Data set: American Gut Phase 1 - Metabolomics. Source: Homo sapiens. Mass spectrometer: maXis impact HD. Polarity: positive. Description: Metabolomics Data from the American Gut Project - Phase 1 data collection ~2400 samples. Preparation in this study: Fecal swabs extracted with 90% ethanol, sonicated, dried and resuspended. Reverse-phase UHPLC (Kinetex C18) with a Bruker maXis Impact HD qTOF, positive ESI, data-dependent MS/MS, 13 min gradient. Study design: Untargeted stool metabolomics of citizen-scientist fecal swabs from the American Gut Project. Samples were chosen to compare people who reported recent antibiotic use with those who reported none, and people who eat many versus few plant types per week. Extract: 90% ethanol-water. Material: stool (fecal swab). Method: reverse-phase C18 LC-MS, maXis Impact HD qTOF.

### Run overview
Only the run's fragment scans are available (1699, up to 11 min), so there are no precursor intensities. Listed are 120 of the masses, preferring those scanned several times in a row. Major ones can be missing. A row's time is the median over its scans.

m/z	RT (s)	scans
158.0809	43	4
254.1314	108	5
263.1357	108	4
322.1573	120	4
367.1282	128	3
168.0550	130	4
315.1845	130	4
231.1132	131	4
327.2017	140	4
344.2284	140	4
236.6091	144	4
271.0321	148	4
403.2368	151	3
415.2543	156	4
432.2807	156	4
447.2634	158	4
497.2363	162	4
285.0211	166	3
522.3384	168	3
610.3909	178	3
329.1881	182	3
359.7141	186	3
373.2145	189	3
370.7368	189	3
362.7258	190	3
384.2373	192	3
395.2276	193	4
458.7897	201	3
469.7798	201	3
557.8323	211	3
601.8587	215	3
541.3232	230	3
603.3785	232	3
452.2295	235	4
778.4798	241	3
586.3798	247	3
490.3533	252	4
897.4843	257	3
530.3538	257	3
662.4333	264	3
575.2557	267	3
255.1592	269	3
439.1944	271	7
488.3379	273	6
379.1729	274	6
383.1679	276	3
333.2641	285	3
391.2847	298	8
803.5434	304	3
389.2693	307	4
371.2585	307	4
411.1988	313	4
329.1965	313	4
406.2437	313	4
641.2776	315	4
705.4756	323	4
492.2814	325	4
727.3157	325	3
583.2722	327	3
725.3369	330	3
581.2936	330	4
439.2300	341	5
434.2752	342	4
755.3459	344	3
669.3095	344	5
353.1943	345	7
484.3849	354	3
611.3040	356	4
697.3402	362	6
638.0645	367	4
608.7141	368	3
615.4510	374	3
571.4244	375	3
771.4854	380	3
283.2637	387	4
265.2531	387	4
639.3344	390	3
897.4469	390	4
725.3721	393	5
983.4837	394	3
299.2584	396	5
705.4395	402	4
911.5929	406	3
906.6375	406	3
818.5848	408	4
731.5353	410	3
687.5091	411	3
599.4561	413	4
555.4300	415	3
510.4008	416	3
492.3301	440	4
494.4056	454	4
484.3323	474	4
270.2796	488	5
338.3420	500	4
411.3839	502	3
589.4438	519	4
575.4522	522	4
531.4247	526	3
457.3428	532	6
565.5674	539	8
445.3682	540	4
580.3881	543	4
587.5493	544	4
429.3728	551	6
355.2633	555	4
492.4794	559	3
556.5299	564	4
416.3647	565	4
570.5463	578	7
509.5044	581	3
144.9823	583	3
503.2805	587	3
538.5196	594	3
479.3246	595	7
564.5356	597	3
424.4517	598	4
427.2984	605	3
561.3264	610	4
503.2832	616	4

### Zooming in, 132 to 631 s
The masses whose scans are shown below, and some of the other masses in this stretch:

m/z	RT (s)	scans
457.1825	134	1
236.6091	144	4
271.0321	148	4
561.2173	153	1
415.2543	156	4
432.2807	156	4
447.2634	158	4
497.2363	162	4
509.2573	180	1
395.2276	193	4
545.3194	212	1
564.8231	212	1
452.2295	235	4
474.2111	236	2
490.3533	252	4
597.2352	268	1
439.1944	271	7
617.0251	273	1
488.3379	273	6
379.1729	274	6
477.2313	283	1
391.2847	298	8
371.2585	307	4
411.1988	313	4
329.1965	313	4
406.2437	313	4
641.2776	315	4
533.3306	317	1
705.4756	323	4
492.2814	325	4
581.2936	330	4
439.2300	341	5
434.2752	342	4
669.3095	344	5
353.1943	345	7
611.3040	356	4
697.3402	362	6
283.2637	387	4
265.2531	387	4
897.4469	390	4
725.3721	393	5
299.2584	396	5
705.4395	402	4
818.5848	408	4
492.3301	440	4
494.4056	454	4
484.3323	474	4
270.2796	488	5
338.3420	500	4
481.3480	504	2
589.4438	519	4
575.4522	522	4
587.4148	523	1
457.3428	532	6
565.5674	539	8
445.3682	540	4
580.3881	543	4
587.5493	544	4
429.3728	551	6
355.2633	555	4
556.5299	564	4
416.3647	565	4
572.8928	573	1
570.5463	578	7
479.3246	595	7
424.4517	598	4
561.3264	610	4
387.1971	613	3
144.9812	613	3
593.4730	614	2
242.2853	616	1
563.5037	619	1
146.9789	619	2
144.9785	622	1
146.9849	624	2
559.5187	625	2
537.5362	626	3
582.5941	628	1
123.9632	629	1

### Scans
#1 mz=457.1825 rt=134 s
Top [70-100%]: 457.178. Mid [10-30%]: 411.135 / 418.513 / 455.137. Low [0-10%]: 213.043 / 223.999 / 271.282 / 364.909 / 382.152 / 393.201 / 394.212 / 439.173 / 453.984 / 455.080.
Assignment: Precursor loses H2O to 439.173, C2H5NO2 to 382.152. No formula scored well. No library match.

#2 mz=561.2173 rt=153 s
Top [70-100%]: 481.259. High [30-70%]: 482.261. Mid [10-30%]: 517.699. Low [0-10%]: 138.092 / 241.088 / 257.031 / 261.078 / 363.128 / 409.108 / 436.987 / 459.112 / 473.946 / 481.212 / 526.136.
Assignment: Precursor loses SO3 to 481.259. Low-mass fragments fit 138.092 C8H12NO+. No formula scored well. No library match.

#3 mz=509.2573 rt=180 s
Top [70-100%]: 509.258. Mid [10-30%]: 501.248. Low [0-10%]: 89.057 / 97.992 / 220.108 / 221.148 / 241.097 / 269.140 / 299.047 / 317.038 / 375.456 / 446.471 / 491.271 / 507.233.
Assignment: Best ion formula, uncertain: C21H42NaO12+. Another ion of the same compound would help confirm this.

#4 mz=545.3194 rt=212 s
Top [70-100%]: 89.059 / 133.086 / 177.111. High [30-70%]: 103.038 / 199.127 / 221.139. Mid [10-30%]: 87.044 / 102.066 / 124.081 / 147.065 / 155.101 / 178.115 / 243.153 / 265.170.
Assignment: Best ion formula, uncertain: C24H49O13+. This scan alone may not settle the call. (p = 0.83).
Peak assignments: m/z 87.044 C4H7O2+; m/z 89.059 C4H9O2+; m/z 103.038 C4H7O3+; m/z 147.065 C6H11O4+; m/z 177.111 C8H17O4+; m/z 221.139 C10H21O5+

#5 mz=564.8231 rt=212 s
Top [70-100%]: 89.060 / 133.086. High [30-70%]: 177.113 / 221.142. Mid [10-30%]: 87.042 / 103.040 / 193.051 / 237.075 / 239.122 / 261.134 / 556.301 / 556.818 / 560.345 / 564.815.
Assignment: Low-mass fragments fit 103.040 C4H7O3+, 89.060 C4H9O2+. Commonly read as 89.060 (polyethylene glycol unit), though other structures fit. No formula scored well. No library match.

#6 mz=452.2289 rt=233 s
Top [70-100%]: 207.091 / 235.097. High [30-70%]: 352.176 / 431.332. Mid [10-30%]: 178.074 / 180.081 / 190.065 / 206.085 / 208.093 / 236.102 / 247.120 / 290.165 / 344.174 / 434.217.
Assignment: Likely Valeryl-4-hydroxyvalsartan, CC(O)CCC(=O)N(Cc1ccc(-c2ccccc2-c2nn[nH]n2)cc1)C(C(=O)O)C(C)C (C24H29N5O4, [M+H]+). (p = 0.88). Likely class: Carboxylic acids and derivatives.
Peak assignments: m/z 178.074 C9H10N2O2+•; m/z 180.081 C13H10N+; m/z 190.065 C14H8N+; m/z 206.085 C14H10N2+•; m/z 207.091 C14H11N2+; m/z 290.165 C19H20N3+; m/z 344.174 C22H22N3O+; m/z 352.176 C19H22N5O2+; m/z 434.217 C24H28N5O3+
Structure candidates for C24H29N5O4 [M+H]+, most likely first: Valeryl-4-hydroxyvalsartan, CC(O)CCC(=O)N(Cc1ccc(-c2ccccc2-c2nn[nH]n2)cc1)C(C(=O)O)C(C)C, p=0.88; something else, p=0.12

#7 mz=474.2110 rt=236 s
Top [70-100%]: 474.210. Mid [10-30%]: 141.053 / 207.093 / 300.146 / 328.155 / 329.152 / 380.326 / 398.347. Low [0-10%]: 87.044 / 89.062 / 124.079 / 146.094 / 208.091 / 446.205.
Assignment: Elutes with scan 6, and the two masses fit one molecule, C24H29N5O4, as [M+H]+ there and [M+Na]+ here. The ion is then C24H29N5NaO4+.
Peak assignments: m/z 87.044 C4H7O2+; m/z 141.053 C5H7N3O2+•; m/z 146.094 C8H13NNa+; m/z 300.146 C15H18N5O2+; m/z 474.210 C24H29N5NaO4+ (precursor)

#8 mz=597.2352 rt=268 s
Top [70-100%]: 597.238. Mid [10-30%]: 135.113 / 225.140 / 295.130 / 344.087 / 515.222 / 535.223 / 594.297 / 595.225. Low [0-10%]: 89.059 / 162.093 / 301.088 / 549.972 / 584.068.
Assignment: Composition C33H35FN2NaO6+; not identified further. Another ion of the same compound would help confirm this.

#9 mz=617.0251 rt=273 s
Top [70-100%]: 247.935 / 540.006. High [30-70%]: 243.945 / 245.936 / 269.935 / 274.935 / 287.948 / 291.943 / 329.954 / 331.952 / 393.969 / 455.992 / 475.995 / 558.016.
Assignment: Reads as inorganic or metal-containing ion. (p = 0.65)

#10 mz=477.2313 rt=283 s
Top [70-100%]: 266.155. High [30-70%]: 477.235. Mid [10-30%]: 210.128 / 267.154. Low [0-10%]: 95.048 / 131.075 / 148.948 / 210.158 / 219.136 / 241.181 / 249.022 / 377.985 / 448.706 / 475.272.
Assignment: Tentatively Loperamide, CN(C)C(=O)C(CCN1CCC(O)(c2ccc(Cl)cc2)CC1)(c1ccccc1)c1ccccc1 (C29H33ClN2O2, [M+H]+). (p = 0.58). Likely class: Benzene and substituted derivatives.
Peak assignments: m/z 95.048 C6H7O+; m/z 210.128 C15H16N+; m/z 266.155 C18H20NO+; m/z 477.235 C29H34ClN2O2+ (precursor)
Structure candidates for C29H33ClN2O2 [M+H]+, most likely first: Loperamide, CN(C)C(=O)C(CCN1CCC(O)(c2ccc(Cl)cc2)CC1)(c1ccccc1)c1ccccc1, p=0.58; something else, p=0.42

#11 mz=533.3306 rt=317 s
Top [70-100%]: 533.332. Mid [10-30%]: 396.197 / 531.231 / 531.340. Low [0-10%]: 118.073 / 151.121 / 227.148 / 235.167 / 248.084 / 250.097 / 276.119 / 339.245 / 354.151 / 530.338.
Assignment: No formula scored well. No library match.

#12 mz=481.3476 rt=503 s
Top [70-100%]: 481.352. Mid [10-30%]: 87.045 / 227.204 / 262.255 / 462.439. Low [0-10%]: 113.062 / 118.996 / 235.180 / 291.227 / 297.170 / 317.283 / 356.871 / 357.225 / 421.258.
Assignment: Best ion formula, uncertain: C26H50NaO6+. Another ion of the same compound would help confirm this.

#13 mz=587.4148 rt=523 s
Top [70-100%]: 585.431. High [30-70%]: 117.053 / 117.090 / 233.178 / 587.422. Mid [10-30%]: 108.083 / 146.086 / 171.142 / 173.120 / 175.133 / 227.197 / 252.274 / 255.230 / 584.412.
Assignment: No formula scored well. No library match.

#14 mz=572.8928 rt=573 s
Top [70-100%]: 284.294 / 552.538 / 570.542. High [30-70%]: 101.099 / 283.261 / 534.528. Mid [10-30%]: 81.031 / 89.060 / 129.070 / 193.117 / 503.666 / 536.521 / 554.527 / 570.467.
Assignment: Low-mass fragments fit 129.070 C10H9+, 89.060 C4H9O2+. Commonly read as 89.060 (polyethylene glycol unit), though other structures fit. No formula scored well. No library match.

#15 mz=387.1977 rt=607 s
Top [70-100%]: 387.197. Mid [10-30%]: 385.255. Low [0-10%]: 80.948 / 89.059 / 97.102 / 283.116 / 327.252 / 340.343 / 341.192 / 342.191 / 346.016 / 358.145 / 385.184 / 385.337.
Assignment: Precursor loses CH2O2 to 341.192. Low-mass fragments fit 97.102 C7H13+. No formula scored well. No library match.

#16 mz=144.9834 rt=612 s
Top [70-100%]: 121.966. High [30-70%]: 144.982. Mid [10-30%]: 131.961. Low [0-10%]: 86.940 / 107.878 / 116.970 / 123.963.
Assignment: Reads as inorganic or metal-containing ion. (p = 0.80)

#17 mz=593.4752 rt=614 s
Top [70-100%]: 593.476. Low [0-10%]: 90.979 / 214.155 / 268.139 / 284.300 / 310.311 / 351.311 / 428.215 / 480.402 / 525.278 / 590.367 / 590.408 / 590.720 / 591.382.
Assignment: Best ion formula, uncertain: C36H65O6+. This scan alone may not settle the call.

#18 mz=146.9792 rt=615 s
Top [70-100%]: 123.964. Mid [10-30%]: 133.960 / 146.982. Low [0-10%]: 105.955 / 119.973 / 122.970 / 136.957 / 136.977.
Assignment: Reads as inorganic or metal-containing ion. (p = 0.80)

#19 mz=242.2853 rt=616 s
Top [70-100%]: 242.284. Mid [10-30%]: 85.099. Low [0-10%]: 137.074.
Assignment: Composition C16H36N+; not identified further. This scan alone may not settle the call.

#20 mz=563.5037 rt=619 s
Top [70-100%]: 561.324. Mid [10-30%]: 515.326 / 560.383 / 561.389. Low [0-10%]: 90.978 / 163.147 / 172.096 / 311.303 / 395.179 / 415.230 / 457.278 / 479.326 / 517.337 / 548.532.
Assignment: Composition C36H67O4+; not identified further. This scan alone may not settle the call. Some main peaks are unassigned, so the spectrum may be mixed.

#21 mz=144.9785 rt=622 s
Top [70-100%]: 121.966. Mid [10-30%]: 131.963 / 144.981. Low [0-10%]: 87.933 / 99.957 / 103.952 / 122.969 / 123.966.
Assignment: Reads as inorganic or metal-containing ion. (p = 0.80)

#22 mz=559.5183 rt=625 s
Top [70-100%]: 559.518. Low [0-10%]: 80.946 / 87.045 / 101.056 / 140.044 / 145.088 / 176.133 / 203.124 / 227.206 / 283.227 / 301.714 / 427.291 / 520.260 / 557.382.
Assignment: Best ion formula, uncertain: C34H68N2NaO2+. Another ion of the same compound would help confirm this.

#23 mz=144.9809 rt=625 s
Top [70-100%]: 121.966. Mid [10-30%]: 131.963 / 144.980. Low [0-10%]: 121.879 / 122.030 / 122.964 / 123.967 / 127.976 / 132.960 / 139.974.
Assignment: Reads as inorganic or metal-containing ion. (p = 0.80)

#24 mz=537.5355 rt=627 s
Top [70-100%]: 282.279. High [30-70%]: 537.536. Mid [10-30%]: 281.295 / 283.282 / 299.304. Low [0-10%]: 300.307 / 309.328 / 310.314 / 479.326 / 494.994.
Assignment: Tentatively N-[2-(hexadecanoylamino)ethyl]hexadecanamide, CCCCCCCCCCCCCCCC(=O)NCCNC(=O)CCCCCCCCCCCCCCC or a related isomer (C34H68N2O2, [M+H]+). (p = 0.63). Likely class: Fatty Acyls. This scan alone may not settle the call.
Peak assignments: m/z 281.295 C18H37N2+; m/z 282.279 C18H36NO+; m/z 537.536 C34H69N2O2+ (precursor)

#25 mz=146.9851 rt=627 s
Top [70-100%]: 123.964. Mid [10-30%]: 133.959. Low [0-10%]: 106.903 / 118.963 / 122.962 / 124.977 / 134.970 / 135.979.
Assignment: Reads as inorganic or metal-containing ion. (p = 0.80)

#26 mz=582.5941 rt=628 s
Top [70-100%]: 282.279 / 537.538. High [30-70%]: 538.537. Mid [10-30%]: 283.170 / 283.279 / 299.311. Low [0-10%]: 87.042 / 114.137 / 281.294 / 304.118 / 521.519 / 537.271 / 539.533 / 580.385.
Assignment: Best ion formula, uncertain: C36H76N3O2+. This scan alone may not settle the call.

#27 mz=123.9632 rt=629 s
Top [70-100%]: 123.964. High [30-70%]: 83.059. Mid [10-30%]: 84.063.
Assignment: Reads as inorganic or metal-containing ion. This scan alone may not settle the call. (p = 0.78)

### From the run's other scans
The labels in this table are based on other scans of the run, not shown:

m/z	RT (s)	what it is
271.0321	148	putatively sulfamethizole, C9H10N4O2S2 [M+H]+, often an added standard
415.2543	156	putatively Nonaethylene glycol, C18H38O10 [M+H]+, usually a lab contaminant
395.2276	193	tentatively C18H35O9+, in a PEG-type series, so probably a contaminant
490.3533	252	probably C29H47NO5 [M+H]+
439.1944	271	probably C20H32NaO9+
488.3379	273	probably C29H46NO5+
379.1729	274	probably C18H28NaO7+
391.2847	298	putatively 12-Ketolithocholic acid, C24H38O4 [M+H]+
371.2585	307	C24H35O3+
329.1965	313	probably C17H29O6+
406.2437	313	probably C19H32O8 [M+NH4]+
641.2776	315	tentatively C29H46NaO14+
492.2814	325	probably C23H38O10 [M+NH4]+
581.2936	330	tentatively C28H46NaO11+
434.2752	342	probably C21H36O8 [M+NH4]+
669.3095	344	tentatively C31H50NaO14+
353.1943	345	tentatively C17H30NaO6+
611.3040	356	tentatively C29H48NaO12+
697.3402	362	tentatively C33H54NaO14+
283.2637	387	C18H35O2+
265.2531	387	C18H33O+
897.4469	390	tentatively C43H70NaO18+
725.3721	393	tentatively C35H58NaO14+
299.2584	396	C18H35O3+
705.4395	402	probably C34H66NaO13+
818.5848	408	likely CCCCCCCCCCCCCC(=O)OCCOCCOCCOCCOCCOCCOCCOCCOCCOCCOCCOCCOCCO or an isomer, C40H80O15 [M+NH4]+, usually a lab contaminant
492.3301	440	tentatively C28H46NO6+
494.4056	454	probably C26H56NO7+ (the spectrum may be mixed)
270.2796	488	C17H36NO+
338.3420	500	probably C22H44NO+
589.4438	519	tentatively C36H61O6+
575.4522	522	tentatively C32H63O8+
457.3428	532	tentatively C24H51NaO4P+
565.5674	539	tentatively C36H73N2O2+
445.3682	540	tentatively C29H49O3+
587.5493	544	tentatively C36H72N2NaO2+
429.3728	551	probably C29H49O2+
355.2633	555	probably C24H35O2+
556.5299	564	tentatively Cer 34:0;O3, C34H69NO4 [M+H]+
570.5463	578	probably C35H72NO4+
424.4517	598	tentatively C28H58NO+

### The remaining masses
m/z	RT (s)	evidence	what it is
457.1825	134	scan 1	no label
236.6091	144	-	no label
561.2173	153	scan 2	no label
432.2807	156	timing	probably [M+NH4]+ of the molecule that gives 415.2543 (putatively Nonaethylene glycol), usually a lab contaminant
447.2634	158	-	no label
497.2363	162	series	probably a PEG-type polymer or detergent, one of a series 44.026 Da apart in neutral mass
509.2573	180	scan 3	tentatively C21H42NaO12+
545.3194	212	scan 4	tentatively C24H49O13+
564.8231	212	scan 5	no label
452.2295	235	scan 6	likely Valeryl-4-hydroxyvalsartan, C24H29N5O4 [M+H]+
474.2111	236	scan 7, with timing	probably [M+Na]+ of the molecule that gives 452.2295 (likely Valeryl-4-hydroxyvalsartan)
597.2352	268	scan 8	probably C33H35FN2NaO6+
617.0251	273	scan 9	probably an inorganic or metal-containing ion
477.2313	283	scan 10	tentatively Loperamide, C29H33ClN2O2 [M+H]+
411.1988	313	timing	probably [M+Na]+ of the molecule that gives 406.2437 (C19H32O8)
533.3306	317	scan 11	no label
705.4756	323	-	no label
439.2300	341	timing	probably [M+Na]+ of the molecule that gives 434.2752 (C21H36O8)
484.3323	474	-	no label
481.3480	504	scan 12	tentatively C26H50NaO6+
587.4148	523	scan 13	no label
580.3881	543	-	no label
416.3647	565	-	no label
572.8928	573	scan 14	no label
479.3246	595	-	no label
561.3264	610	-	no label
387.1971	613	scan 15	no label
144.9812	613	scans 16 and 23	probably an inorganic or metal-containing ion
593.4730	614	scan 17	tentatively C36H65O6+
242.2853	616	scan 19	probably C16H36N+
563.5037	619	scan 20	probably C36H67O4+ (the spectrum may be mixed)
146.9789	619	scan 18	probably an inorganic or metal-containing ion
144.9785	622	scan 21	probably an inorganic or metal-containing ion
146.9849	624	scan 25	probably an inorganic or metal-containing ion
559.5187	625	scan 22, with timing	probably [M+Na]+ of the molecule that gives 537.5362 (tentatively N-[2-(hexadecanoylamino)ethyl]hexadecanamide or an isomer), usually a lab contaminant
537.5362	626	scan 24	tentatively N-[2-(hexadecanoylamino)ethyl]hexadecanamide or an isomer, C34H68N2O2 [M+H]+, usually a lab contaminant
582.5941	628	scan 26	tentatively C36H76N3O2+
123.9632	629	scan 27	probably an inorganic or metal-containing ion

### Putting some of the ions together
- At 156 s, 2 masses probably come from one molecule, putatively Nonaethylene glycol (C18H38O10), usually a lab contaminant: 415.2543 [M+H]+ and 432.2807 [M+NH4]+.
- At 235 s, 2 masses probably come from one molecule, likely Valeryl-4-hydroxyvalsartan (C24H29N5O4): 452.2295 [M+H]+ and 474.2111 [M+Na]+.
- At 313 s, 2 masses probably come from one molecule, C19H32O8: 406.2437 [M+NH4]+ and 411.1988 [M+Na]+.
- At 342 s, 2 masses probably come from one molecule, C21H36O8: 434.2752 [M+NH4]+ and 439.2300 [M+Na]+.
- At 626 s, 2 masses probably come from one molecule, tentatively N-[2-(hexadecanoylamino)ethyl]hexadecanamide or an isomer (C34H68N2O2), usually a lab contaminant: 537.5362 [M+H]+ and 559.5187 [M+Na]+.